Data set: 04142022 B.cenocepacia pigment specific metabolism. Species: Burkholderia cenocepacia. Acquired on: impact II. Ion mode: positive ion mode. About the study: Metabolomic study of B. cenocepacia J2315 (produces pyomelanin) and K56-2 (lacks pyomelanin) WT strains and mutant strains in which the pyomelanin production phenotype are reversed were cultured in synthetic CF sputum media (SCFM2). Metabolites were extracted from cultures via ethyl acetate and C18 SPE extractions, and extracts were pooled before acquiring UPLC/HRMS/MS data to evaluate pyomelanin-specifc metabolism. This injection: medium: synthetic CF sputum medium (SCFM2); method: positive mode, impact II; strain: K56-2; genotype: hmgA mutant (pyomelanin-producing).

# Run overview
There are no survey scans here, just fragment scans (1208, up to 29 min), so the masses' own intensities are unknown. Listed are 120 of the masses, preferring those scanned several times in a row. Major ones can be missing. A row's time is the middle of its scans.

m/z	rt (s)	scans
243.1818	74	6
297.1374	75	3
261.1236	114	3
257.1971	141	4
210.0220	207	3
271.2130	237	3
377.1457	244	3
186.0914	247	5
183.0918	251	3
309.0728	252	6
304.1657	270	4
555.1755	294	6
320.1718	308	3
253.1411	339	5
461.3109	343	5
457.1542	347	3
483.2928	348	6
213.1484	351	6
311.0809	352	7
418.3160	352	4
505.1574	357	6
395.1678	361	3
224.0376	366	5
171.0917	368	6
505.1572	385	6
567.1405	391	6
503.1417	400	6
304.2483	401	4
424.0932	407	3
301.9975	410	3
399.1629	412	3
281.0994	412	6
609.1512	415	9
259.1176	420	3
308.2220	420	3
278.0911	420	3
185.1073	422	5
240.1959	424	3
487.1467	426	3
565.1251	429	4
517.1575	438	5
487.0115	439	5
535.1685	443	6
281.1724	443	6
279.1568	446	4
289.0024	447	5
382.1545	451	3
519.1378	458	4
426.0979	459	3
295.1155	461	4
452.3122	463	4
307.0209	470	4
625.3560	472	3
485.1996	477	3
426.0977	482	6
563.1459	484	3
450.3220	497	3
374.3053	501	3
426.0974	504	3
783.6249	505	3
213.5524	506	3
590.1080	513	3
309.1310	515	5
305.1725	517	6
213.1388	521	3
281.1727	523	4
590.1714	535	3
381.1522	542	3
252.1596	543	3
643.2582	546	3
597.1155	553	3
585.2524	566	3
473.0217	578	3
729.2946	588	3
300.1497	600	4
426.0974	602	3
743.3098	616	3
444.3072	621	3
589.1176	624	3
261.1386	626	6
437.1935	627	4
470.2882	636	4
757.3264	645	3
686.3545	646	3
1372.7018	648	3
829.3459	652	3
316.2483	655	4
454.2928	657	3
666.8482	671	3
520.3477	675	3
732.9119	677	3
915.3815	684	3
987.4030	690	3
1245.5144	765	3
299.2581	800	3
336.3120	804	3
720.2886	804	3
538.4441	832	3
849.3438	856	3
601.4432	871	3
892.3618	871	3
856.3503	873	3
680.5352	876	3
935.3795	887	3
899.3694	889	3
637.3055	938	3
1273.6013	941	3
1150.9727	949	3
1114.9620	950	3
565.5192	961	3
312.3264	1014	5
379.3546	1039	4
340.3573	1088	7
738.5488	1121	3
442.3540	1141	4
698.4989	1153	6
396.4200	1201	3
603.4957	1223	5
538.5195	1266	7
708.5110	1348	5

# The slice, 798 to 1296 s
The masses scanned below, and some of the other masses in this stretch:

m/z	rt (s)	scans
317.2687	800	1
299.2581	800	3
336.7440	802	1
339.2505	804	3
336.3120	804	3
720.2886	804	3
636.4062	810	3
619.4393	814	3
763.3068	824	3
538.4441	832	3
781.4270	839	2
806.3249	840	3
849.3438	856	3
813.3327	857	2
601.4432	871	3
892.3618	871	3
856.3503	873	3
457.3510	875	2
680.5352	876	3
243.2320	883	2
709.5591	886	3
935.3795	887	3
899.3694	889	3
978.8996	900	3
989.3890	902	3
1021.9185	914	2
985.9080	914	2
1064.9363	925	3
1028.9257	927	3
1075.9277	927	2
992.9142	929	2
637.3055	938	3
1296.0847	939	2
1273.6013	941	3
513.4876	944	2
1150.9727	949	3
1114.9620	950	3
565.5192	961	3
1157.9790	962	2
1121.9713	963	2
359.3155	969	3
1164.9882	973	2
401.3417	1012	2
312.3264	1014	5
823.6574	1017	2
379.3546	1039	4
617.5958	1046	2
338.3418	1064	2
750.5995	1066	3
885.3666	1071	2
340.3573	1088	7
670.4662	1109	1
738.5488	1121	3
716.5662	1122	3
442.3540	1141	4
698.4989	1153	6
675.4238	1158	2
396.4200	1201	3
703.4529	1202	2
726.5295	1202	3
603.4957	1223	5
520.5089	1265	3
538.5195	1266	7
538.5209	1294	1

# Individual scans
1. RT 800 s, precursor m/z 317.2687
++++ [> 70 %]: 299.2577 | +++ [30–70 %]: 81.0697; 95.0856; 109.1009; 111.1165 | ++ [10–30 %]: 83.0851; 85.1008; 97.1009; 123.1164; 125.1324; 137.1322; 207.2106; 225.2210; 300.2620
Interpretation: Lipid MG 15:0 (C18H36O4, [M+H]+); chains and positions are not fixed.
Peak assignments: 81.0697 C6H9+ | 83.0851 C6H11+ | 85.1008 C6H13+ | 95.0856 C7H11+ | 97.1009 C7H13+ | 109.1009 C8H13+ | 111.1165 C8H15+ | 123.1164 C9H15+ | 125.1324 C9H17+ | 137.1322 C10H17+ | 207.2106 C15H27+ | 225.2210 C15H29O+ loss of C3H8O3 | 299.2577 C18H35O3+ loss of H2O

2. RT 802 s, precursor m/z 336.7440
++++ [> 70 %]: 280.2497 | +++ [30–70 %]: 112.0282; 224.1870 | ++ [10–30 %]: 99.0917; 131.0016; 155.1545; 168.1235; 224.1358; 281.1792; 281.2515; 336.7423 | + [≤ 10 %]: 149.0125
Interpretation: By mass alone: 99.0917 C5H11N2+. No confident formula. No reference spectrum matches.

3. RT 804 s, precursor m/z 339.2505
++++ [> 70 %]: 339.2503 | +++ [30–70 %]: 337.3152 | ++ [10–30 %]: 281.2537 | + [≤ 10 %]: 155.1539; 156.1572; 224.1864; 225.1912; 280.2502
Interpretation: Elutes with scan 1, and together they fit one molecule, C18H36O4, as [M+H]+ there and [M+Na]+ here. That would make the ion C18H36NaO4+.

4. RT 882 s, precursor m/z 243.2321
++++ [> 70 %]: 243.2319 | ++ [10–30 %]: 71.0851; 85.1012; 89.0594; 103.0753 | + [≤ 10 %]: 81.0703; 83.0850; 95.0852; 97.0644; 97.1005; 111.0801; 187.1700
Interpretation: Composition C15H31O2+; not identified further. Likely class: Fatty Acyls.
Peak assignments: 71.0851 C5H11+ | 81.0703 C6H9+ | 83.0850 C6H11+ | 85.1012 C6H13+ | 95.0852 C7H11+ | 97.0644 C6H9O+ | 97.1005 C7H13+ | 103.0753 C5H11O2+ | 111.0801 C7H11O+ | 187.1700 C11H23O2+ loss of C4H8 | 243.2319 C15H31O2+ (precursor)

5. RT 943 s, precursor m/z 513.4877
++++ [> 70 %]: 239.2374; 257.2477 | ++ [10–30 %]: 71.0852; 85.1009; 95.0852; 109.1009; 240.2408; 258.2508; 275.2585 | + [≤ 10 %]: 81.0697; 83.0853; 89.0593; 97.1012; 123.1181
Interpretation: Composition C32H65O4+; not identified further.
Peak assignments: 71.0852 C5H11+ | 81.0697 C6H9+ | 83.0853 C6H11+ | 85.1009 C6H13+ | 95.0852 C7H11+ | 97.1012 C7H13+ | 109.1009 C8H13+ | 239.2374 C16H31O+ | 257.2477 C16H33O2+ | 275.2585 C16H35O3+

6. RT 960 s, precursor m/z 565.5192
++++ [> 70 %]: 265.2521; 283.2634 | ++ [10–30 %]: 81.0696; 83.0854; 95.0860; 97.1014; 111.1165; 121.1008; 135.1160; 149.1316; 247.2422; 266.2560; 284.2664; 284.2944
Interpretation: Composition C36H69O4+; not identified further. Likely class: Fatty Acyls.
Peak assignments: 81.0696 C6H9+ | 83.0854 C6H11+ | 95.0860 C7H11+ | 97.1014 C7H13+ | 111.1165 C8H15+ | 121.1008 C9H13+ | 135.1160 C10H15+ | 149.1316 C11H17+ | 247.2422 C18H31+ | 265.2521 C18H33O+ | 283.2634 C18H35O2+

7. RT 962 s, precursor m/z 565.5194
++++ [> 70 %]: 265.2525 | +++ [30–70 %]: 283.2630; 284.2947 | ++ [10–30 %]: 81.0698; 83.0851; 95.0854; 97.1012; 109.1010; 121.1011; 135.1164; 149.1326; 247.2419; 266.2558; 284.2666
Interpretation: Composition C36H69O4+; not identified further.
Peak assignments: 81.0698 C6H9+ | 83.0851 C6H11+ | 95.0854 C7H11+ | 97.1012 C7H13+ | 109.1010 C8H13+ | 121.1011 C9H13+ | 135.1164 C10H15+ | 149.1326 C11H17+ | 247.2419 C18H31+ | 265.2525 C18H33O+ | 283.2630 C18H35O2+

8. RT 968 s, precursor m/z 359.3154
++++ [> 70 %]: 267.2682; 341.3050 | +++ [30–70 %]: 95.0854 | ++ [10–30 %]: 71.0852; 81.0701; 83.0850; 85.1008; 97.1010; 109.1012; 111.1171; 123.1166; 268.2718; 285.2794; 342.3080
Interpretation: [M+H]+ of C21H42O4. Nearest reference: MG 18:0; the fit is partial. Branching and the place of the chain on the backbone are not determined.
Peak assignments: 71.0852 C5H11+ | 81.0701 C6H9+ | 83.0850 C6H11+ | 85.1008 C6H13+ | 95.0854 C7H11+ | 97.1010 C7H13+ | 109.1012 C8H13+ | 111.1171 C8H15+ | 123.1166 C9H15+ | 267.2682 C18H35O+ loss of C3H8O3 | 285.2794 C18H37O2+ loss of C3H6O2 | 341.3050 C21H41O3+ loss of H2O

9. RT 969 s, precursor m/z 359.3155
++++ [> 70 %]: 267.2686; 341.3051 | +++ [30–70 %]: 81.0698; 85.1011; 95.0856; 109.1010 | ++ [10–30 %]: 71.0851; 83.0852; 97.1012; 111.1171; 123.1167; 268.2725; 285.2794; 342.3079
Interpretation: MG 18:0, C21H42O4, [M+H]+ (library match). Branching and the place of the chain on the backbone are not determined.
Peak assignments: 71.0851 C5H11+ | 81.0698 C6H9+ | 83.0852 C6H11+ | 85.1011 C6H13+ | 95.0856 C7H11+ | 97.1012 C7H13+ | 109.1010 C8H13+ | 111.1171 C8H15+ | 123.1167 C9H15+ | 267.2686 C18H35O+ loss of C3H8O3 | 285.2794 C18H37O2+ loss of C3H6O2 | 341.3051 C21H41O3+ loss of H2O

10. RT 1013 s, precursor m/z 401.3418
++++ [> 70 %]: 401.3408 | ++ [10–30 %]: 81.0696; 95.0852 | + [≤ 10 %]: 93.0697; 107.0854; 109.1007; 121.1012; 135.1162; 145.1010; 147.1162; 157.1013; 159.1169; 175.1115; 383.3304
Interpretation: Likely 7-Oxocholesterol, CC(C)CCCC(C)C1CCC2C3C(=O)C=C4CC(O)CCC4(C)C3CCC12C or a close isomer (C27H44O2, [M+H]+). Likely class: Steroids and steroid derivatives.
Structure candidates for C27H44O2 [M+H]+, most likely first: 7-Oxocholesterol, CC(C)CCCC(C)C1CCC2C3C(=O)C=C4CC(O)CCC4(C)C3CCC12C, p=0.44 | CC(C)CCCC(C)C1CCC2C3C(=O)C4OC45CCCCC5(C)C3CCC12C, p=0.06 | 7-Dehydrocholesterol 5,6-oxide, CC(C)CCCC(C)C1CCC2C3=CC4OC45CC(O)CCC5(C)C3CCC21C, p=0.04 | none of these, p=0.46
Peak assignments: 81.0696 C6H9+ | 93.0697 C7H9+ | 95.0852 C7H11+ | 107.0854 C8H11+ | 109.1007 C8H13+ | 121.1012 C9H13+ | 135.1162 C10H15+ | 145.1010 C11H13+ | 147.1162 C11H15+ | 157.1013 C12H13+ | 159.1169 C12H15+ | 175.1115 C12H15O+ | 383.3304 C27H43O+ loss of H2O | 401.3408 C27H45O2+ (precursor)

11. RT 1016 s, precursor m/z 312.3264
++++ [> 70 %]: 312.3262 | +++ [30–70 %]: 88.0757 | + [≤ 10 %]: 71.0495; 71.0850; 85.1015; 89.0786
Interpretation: Ion C20H42NO+, likely [M+H]+ of C20H41NO; structure open.
Structure candidates for C20H41NO [M+H]+, most likely first: N-hexadecylbutanamide, CCCCCCCCCCCCCCCCNC(=O)CCC, p=0.07 | N-hexadecyl-2-methylpropanamide, CCCCCCCCCCCCCCCCNC(=O)C(C)C, p=0.04 | none of these, p=0.89
Peak assignments: 88.0757 C4H10NO+ | 312.3262 C20H42NO+ (precursor)

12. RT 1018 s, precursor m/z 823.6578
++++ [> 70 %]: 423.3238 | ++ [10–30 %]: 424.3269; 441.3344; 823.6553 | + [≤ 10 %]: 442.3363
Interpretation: Appears at about the same time as scan 10, and together they fit one molecule, C27H44O2, as [M+H]+ there and [2M+Na]+ here. The ion is then C54H88NaO4+.
Peak assignments: 423.3238 C27H44NaO2+ | 441.3344 C27H46NaO3+ | 823.6553 C54H88NaO4+ (precursor)

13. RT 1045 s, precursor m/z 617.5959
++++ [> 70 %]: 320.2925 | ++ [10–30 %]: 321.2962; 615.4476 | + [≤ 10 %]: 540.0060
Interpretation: Composition C38H78N2NaO2+; not identified further.
Peak assignments: 320.2925 C19H39NNaO+

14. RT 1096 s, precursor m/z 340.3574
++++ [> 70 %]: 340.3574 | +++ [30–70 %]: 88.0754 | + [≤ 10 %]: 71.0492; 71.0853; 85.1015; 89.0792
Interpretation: Ion C22H46NO+, likely [M+H]+ of C22H45NO; structure open.
Structure candidates for C22H45NO [M+H]+, most likely first: Docosanamide, CCCCCCCCCCCCCCCCCCCCCC(N)=O, p=0.12 | 4-octadecylmorpholine, CCCCCCCCCCCCCCCCCCN1CCOCC1, p=0.06 | none of these, p=0.82
Peak assignments: 71.0492 C4H7O+ | 88.0754 C4H10NO+ | 340.3574 C22H46NO+ (precursor)

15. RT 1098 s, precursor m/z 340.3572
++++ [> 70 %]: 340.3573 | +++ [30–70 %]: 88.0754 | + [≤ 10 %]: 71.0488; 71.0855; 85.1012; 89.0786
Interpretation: Composition C22H46NO+; not identified further.
Structure candidates for C22H45NO [M+H]+, most likely first: Docosanamide, CCCCCCCCCCCCCCCCCCCCCC(N)=O, p=0.16 | 4-octadecylmorpholine, CCCCCCCCCCCCCCCCCCN1CCOCC1, p=0.05 | none of these, p=0.79
Peak assignments: 88.0754 C4H10NO+ | 340.3573 C22H46NO+ (precursor)

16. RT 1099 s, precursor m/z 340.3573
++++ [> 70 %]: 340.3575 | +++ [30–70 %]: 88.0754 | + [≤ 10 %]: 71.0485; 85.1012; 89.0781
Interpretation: Composition C22H46NO+; not identified further.
Structure candidates for C22H45NO [M+H]+, most likely first: Docosanamide, CCCCCCCCCCCCCCCCCCCCCC(N)=O, p=0.14 | 4-octadecylmorpholine, CCCCCCCCCCCCCCCCCCN1CCOCC1, p=0.05 | none of these, p=0.81
Peak assignments: 88.0754 C4H10NO+ | 340.3575 C22H46NO+ (precursor)

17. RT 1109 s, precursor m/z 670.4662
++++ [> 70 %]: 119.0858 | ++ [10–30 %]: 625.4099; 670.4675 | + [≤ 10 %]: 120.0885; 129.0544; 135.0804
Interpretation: By mass alone: 129.0544 C6H9O3+, 119.0858 C9H11+. No confident formula. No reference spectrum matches.

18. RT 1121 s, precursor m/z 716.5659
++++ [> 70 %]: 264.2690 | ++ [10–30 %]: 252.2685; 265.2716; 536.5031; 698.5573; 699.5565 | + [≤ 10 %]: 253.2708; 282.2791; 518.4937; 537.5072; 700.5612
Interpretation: C40H77NO9, [M+H]+: HexCer 34:1;O3 or an isomer (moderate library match). Sum composition; the individual chains are not resolved.
Peak assignments: 252.2685 C17H34N+ | 264.2690 C18H34N+ | 282.2791 C18H36NO+ | 536.5031 C34H66NO3+ | 698.5573 C40H76NO8+ loss of H2O

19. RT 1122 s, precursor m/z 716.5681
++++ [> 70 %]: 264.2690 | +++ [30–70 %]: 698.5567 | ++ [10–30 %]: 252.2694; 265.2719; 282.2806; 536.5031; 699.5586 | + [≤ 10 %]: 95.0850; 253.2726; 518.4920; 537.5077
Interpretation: Ion C40H78NO9+, likely [M+H]+ of C40H77NO9; structure open. Likely class: Sphingolipids.
Peak assignments: 252.2694 C17H34N+ | 264.2690 C18H34N+ | 518.4920 C34H64NO2+ | 536.5031 C34H66NO3+ | 698.5567 C40H76NO8+ loss of H2O

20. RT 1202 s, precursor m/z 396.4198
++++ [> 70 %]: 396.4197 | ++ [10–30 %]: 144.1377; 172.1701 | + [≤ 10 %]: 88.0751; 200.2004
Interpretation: Composition C26H54NO+; not identified further.
Peak assignments: 88.0751 C4H10NO+ | 144.1377 C8H18NO+ | 172.1701 C10H22NO+ | 200.2004 C12H26NO+ | 396.4197 C26H54NO+ (precursor)

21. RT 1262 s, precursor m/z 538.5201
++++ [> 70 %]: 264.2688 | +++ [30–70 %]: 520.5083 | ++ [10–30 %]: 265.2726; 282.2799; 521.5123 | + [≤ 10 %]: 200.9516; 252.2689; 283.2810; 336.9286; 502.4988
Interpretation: ceramide; Cer 18:1;O2/16:0; C34H67NO3; [M+H]+.
Peak assignments: 252.2689 C17H34N+ | 264.2688 C18H34N+ | 282.2799 C18H36NO+ | 502.4988 C34H64NO+ loss of 2 H2O | 520.5083 C34H66NO2+ loss of H2O

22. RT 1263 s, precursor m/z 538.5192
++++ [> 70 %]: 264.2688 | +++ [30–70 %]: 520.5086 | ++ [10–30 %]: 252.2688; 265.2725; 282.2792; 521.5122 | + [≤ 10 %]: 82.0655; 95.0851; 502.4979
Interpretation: [M+H]+ of Cer 18:1;O2/16:0, C34H67NO3 (rule-based lipid annotation). Double-bond positions are not determined.
Peak assignments: 252.2688 C17H34N+ | 264.2688 C18H34N+ | 282.2792 C18H36NO+ | 520.5086 C34H66NO2+ loss of H2O

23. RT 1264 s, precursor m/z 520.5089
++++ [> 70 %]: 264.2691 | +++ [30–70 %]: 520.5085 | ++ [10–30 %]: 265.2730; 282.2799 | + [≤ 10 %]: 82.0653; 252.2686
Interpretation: Elutes with scan 21, and the two masses fit one molecule, C34H67NO3, as [M+H]+ there and [M+H-H2O]+ here. The ion is then C34H66NO2+.
Peak assignments: 82.0653 C5H8N+ | 252.2686 C17H34N+ | 264.2691 C18H34N+ | 282.2799 C18H36NO+ | 520.5085 C34H66NO2+ (precursor)

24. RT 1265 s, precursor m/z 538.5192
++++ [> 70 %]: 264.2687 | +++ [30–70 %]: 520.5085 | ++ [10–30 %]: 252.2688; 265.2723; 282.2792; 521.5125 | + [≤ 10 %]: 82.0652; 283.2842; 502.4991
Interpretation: Level 3: Cer 18:1;O2/16:0 | C34H67NO3 | [M+H]+. Double-bond positions are not determined.
Peak assignments: 252.2688 C17H34N+ | 264.2687 C18H34N+ | 282.2792 C18H36NO+ | 520.5085 C34H66NO2+ loss of H2O

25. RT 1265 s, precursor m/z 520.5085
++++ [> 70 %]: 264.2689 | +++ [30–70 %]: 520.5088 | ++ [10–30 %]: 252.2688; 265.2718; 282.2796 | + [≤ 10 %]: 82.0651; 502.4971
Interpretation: Elutes with scan 21, and the two masses fit one molecule, C34H67NO3, as [M+H]+ there and [M+H-H2O]+ here. The ion is then C34H66NO2+.
Peak assignments: 82.0651 C5H8N+ | 252.2688 C17H34N+ | 264.2689 C18H34N+ | 282.2796 C18H36NO+ | 502.4971 C34H64NO+ loss of H2O | 520.5088 C34H66NO2+ (precursor)

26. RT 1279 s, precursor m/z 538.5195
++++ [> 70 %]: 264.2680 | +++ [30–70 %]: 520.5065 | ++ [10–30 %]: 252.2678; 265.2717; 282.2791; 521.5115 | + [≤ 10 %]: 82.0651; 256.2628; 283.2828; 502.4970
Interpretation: ceramide; Cer 18:1;O2/16:0; C34H67NO3; [M+H]+. Double-bond positions are not determined.
Peak assignments: 252.2678 C17H34N+ | 264.2680 C18H34N+ | 282.2791 C18H36NO+

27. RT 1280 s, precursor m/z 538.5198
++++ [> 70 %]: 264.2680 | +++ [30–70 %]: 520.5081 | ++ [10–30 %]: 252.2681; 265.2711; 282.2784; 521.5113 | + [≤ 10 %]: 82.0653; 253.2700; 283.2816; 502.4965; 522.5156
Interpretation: [M+H]+ of Cer 18:1;O2/16:0, C34H67NO3 (rule-based lipid annotation).
Peak assignments: 252.2681 C17H34N+ | 264.2680 C18H34N+ | 282.2784 C18H36NO+ | 520.5081 C34H66NO2+ loss of H2O

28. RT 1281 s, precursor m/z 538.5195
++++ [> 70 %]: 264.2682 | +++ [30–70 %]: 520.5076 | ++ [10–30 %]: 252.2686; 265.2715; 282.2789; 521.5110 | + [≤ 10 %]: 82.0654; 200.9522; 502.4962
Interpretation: Fragments are those of a ceramide. Mass fits Cer 18:1;O2/16:0, C34H67NO3, as [M+H]+. Double-bond positions are not determined.
Peak assignments: 252.2686 C17H34N+ | 264.2682 C18H34N+ | 282.2789 C18H36NO+ | 520.5076 C34H66NO2+ loss of H2O

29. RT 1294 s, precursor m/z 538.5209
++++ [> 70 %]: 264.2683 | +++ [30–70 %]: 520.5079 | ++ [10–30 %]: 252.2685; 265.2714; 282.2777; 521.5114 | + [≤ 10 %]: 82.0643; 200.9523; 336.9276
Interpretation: Lipid: Cer 18:1;O2/16:0 (C34H67NO3, [M+H]+).
Peak assignments: 82.0643 C5H8N+ | 252.2685 C17H34N+ | 264.2683 C18H34N+ | 520.5079 C34H66NO2+ loss of H2O

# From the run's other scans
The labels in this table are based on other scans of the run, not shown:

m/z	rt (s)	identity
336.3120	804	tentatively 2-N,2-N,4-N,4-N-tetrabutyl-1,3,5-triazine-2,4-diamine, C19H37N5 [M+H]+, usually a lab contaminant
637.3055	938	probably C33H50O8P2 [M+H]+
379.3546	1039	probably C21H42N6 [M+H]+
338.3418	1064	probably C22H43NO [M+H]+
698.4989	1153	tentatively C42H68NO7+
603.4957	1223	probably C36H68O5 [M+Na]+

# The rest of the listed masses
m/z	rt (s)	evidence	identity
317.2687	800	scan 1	MG 15:0, C18H36O4 [M+H]+
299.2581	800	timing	probably [M+H-H2O]+ of the molecule that gives 317.2687 (MG 15:0)
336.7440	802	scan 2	unassigned
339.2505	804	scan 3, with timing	probably [M+Na]+ of the molecule that gives 317.2687 (MG 15:0)
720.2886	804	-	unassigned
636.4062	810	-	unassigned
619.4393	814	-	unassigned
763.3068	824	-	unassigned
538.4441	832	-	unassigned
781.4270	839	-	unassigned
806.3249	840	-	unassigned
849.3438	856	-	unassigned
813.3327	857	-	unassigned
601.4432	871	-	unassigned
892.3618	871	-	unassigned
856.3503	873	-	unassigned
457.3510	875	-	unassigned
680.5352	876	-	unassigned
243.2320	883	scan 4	C15H31O2+
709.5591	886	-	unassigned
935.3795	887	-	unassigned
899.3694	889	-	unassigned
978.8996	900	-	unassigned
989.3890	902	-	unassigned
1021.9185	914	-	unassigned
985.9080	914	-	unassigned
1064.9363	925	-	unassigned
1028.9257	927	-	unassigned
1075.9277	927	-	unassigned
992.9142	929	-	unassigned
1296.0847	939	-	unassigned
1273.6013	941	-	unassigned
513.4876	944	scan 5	C32H65O4+
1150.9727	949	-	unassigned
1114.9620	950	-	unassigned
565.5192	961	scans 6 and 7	C36H69O4+
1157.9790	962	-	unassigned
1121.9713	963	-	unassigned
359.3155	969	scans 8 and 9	putatively MG 18:0, C21H42O4 [M+H]+
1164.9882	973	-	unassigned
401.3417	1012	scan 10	likely 7-Oxocholesterol or an isomer, C27H44O2 [M+H]+
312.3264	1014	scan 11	probably C20H41NO [M+H]+
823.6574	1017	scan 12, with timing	probably [2M+Na]+ of the molecule that gives 401.3417 (likely 7-Oxocholesterol or an isomer)
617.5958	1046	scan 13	C38H78N2NaO2+
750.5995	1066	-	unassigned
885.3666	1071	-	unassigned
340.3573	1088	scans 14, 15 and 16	probably C22H45NO [M+H]+
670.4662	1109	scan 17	unassigned
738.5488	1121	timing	probably [M+Na]+ of the molecule that gives 716.5662 (tentatively HexCer 34:1;O3 or an isomer)
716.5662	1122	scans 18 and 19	tentatively HexCer 34:1;O3 or an isomer, C40H77NO9 [M+H]+
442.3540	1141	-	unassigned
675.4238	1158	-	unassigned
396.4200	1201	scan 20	C26H54NO+
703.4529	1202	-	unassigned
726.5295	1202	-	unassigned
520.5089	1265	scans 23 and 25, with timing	probably [M+H-H2O]+ of the molecule that gives 538.5195 (Cer 18:1;O2/16:0)
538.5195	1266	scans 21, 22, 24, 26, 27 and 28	Cer 18:1;O2/16:0, C34H67NO3 [M+H]+
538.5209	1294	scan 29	Cer 18:1;O2/16:0, C34H67NO3 [M+H]+

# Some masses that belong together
- At 800 s, 3 masses probably come from one molecule, MG 15:0 (C18H36O4): 317.2687 [M+H]+, 339.2505 [M+Na]+ and 299.2581 [M+H-H2O]+.
- At 1012 s, 2 masses probably come from one molecule, likely 7-Oxocholesterol or an isomer (C27H44O2): 401.3417 [M+H]+ and 823.6574 [2M+Na]+.
- At 1122 s, 2 masses probably come from one molecule, tentatively HexCer 34:1;O3 or an isomer (C40H77NO9): 716.5662 [M+H]+ and 738.5488 [M+Na]+.
- At 1266 s, 2 masses probably come from one molecule, Cer 18:1;O2/16:0 (C34H67NO3): 538.5195 [M+H]+ and 520.5089 [M+H-H2O]+.